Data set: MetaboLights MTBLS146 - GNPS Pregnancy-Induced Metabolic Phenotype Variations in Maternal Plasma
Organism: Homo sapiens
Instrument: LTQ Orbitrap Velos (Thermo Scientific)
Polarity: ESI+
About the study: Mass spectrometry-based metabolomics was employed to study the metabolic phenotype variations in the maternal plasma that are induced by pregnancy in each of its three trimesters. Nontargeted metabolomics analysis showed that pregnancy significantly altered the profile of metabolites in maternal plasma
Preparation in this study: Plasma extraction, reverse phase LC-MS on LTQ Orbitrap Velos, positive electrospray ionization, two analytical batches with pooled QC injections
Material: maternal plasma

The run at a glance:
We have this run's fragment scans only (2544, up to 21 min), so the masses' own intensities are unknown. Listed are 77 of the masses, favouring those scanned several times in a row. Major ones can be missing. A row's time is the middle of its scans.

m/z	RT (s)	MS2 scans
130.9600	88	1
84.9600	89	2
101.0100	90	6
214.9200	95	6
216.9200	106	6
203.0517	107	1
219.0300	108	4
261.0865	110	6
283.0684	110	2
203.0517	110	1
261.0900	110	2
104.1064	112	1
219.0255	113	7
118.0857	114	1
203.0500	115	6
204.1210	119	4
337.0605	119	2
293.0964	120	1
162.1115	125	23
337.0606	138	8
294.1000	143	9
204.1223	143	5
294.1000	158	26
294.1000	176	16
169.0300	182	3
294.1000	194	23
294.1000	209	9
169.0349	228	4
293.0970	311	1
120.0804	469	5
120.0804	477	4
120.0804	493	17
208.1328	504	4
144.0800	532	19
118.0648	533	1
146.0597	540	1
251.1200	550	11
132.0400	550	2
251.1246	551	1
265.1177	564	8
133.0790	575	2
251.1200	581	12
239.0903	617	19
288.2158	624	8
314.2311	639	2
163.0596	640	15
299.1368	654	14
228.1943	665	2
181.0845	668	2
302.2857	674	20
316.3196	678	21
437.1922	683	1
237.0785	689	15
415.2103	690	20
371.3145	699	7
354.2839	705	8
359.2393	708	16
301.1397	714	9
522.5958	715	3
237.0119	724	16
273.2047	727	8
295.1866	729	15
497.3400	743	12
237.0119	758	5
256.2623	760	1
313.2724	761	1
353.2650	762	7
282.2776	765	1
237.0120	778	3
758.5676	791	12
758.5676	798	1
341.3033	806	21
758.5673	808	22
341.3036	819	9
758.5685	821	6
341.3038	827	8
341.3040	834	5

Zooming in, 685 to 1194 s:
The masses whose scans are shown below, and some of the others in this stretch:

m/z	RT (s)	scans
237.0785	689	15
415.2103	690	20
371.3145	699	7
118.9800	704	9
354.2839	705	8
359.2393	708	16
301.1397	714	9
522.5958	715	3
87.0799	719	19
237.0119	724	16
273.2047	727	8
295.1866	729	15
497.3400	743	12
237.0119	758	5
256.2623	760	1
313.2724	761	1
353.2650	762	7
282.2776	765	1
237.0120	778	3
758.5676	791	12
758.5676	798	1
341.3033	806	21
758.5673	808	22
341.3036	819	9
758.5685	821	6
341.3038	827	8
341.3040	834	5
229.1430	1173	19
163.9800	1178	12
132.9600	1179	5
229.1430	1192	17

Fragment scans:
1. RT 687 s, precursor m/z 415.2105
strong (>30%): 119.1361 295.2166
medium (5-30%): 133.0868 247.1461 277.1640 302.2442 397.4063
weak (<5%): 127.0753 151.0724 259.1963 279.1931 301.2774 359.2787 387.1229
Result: Best ion formula, uncertain: C22H32NaO6+. This scan alone may not settle the call. Much of the strong signal is not assigned to this ion.

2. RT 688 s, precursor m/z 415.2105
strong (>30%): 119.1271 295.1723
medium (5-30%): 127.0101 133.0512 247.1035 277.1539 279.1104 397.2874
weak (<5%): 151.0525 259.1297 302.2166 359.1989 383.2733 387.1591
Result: Best ion formula, uncertain: C24H31O6+. This scan alone may not settle the call. Much of the strong signal is not assigned to this ion.

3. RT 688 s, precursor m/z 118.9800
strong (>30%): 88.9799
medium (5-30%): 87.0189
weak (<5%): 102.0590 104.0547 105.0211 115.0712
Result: Reads as inorganic or metal-containing ion. This scan alone may not settle the call.

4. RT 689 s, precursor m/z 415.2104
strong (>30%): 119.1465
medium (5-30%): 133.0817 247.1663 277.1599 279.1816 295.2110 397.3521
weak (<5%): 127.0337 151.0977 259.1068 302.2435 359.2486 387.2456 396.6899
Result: Best ion formula, uncertain: C24H31O6+. This scan alone may not settle the call. Much of the strong signal is not assigned to this ion.

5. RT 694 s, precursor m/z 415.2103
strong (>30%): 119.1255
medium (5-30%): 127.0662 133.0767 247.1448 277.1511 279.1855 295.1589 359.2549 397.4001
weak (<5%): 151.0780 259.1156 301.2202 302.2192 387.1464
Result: Best ion formula, uncertain: C24H31O6+. This scan alone may not settle the call. Much of the strong signal is not assigned to this ion.

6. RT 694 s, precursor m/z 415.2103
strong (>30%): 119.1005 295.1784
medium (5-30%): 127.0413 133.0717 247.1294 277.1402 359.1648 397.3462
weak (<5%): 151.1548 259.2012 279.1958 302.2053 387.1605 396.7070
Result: Best ion formula, uncertain: C24H31O6+. This scan alone may not settle the call. Much of the strong signal is not assigned to this ion.

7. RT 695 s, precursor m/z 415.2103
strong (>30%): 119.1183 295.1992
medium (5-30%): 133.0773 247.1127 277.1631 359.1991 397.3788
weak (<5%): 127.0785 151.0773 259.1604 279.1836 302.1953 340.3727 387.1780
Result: Best ion formula, uncertain: C24H31O6+. This scan alone may not settle the call. Much of the strong signal is not assigned to this ion.

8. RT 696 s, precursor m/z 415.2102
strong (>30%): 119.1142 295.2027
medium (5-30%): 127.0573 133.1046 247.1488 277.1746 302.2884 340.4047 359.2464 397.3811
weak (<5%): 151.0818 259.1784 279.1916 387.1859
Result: Best ion formula, uncertain: C24H31O6+. This scan alone may not settle the call. Much of the strong signal is not assigned to this ion.

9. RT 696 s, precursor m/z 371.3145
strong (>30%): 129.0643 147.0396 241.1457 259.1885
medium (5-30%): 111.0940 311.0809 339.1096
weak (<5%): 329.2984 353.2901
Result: Best ion formula, uncertain: C22H43O4+. This scan alone may not settle the call. Much of the strong signal is not assigned to this ion.

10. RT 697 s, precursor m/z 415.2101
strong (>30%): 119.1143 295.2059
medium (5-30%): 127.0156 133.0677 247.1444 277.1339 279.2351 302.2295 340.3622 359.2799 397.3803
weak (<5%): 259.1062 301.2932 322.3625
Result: Best ion formula, uncertain: C24H31O6+. This scan alone may not settle the call. Much of the strong signal is not assigned to this ion.

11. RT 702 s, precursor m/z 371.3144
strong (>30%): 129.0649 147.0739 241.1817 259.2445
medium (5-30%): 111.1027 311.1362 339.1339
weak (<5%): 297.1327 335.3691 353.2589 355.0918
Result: Best ion formula, uncertain: C22H43O4+. This scan alone may not settle the call.
Peak assignments: m/z 259.2445 C19H31+; m/z 241.1817 C14H25O3+

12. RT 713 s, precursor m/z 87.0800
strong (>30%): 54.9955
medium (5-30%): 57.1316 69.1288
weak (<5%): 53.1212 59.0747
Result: Best ion formula, uncertain: C5H11O+. This scan alone may not settle the call. Much of the strong signal is not assigned to this ion.

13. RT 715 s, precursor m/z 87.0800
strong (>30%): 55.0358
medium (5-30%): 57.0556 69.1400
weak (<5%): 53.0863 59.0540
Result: Best ion formula, uncertain: C5H11O+. Much of the strong signal is not assigned to this ion.

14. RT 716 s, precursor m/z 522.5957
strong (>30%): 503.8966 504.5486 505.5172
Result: Best ion formula, uncertain: C36H76N+.

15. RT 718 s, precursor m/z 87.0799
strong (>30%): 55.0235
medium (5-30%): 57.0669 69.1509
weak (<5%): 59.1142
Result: Best ion formula, uncertain: C5H11O+. This scan alone may not settle the call. Much of the strong signal is not assigned to this ion.

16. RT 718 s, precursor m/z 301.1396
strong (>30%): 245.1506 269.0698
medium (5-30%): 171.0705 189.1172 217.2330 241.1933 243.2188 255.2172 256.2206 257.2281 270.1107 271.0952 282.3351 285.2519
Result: Best ion formula, uncertain: C16H22NaO4+. This ion alone may not settle the call. Much of the strong signal is not assigned to this ion.

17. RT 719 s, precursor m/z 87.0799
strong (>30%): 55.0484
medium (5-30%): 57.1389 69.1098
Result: Composition C5H11O+; not identified further. This scan alone may not settle the call. Much of the strong signal is not assigned to this ion.

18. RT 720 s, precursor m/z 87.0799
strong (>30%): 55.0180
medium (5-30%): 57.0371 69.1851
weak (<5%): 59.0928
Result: Best ion formula, uncertain: C5H11O+. This scan alone may not settle the call. Much of the strong signal is not assigned to this ion.

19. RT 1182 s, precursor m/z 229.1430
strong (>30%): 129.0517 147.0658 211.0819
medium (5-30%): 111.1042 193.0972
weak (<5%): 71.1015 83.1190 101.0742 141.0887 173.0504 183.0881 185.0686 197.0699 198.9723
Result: Composition C12H21O4+; not identified further. This scan alone may not settle the call. Much of the strong signal is not assigned to this ion.

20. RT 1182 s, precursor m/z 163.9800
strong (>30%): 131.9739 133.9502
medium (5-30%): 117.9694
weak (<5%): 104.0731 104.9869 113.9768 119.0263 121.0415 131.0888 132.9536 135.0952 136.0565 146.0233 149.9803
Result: Reads as inorganic or metal-containing ion. This scan alone may not settle the call.

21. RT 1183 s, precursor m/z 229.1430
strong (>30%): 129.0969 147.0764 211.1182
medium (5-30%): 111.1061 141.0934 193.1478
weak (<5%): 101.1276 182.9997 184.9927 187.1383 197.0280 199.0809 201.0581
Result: Best ion formula, uncertain: C12H21O4+. This scan alone may not settle the call. Much of the strong signal is not assigned to this ion.

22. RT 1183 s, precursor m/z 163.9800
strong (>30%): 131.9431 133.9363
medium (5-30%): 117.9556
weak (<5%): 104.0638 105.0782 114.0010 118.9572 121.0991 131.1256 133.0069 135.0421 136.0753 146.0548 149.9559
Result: Reads as inorganic or metal-containing ion. This scan alone may not settle the call.

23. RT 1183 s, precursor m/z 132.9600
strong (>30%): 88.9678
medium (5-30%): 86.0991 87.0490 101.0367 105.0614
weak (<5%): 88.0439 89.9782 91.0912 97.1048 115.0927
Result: Reads as inorganic or metal-containing ion. This scan alone may not settle the call.

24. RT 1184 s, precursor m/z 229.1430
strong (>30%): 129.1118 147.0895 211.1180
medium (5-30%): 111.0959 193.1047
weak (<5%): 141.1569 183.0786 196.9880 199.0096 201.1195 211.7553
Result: Best ion formula, uncertain: C12H21O4+. This scan alone may not settle the call. Much of the strong signal is not assigned to this ion.

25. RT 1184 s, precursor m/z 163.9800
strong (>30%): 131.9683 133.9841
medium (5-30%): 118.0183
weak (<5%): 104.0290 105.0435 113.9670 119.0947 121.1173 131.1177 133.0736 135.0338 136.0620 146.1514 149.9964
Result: Reads as inorganic or metal-containing ion. This scan alone may not settle the call.

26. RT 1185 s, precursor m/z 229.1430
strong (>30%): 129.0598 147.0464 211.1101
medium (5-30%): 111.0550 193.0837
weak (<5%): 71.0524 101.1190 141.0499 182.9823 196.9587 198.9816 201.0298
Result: Best ion formula, uncertain: C12H21O4+. This scan alone may not settle the call. Much of the strong signal is not assigned to this ion.

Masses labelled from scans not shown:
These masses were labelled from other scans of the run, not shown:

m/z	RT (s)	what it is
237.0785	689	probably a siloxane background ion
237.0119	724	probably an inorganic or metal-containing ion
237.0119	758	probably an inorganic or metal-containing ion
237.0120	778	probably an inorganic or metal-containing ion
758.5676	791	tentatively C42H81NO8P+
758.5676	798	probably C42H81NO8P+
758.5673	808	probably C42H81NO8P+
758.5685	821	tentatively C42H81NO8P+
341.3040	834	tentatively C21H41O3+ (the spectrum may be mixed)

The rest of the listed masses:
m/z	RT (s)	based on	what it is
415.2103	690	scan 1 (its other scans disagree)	tentatively C22H32NaO6+ (the spectrum may be mixed)
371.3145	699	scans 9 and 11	tentatively C22H43O4+ (the spectrum may be mixed)
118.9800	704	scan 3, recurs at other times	probably an inorganic or metal-containing ion (perhaps background, or a peak's tail)
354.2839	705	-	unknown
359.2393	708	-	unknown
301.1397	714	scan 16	tentatively C16H22NaO4+ (the spectrum may be mixed)
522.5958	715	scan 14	tentatively C36H76N+
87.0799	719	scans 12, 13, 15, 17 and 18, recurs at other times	tentatively C5H11O+ (the spectrum may be mixed) (perhaps background, or a peak's tail)
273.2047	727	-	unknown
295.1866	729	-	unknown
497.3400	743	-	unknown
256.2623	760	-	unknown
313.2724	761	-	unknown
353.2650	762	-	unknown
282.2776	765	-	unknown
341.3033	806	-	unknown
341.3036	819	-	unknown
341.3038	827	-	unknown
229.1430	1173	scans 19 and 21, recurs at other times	probably C12H21O4+ (the spectrum may be mixed) (perhaps background, or a peak's tail)
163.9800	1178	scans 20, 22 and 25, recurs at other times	probably an inorganic or metal-containing ion (perhaps background, or a peak's tail)
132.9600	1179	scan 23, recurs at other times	probably an inorganic or metal-containing ion (perhaps background, or a peak's tail)
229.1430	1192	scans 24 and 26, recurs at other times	tentatively C12H21O4+ (the spectrum may be mixed) (perhaps background, or a peak's tail)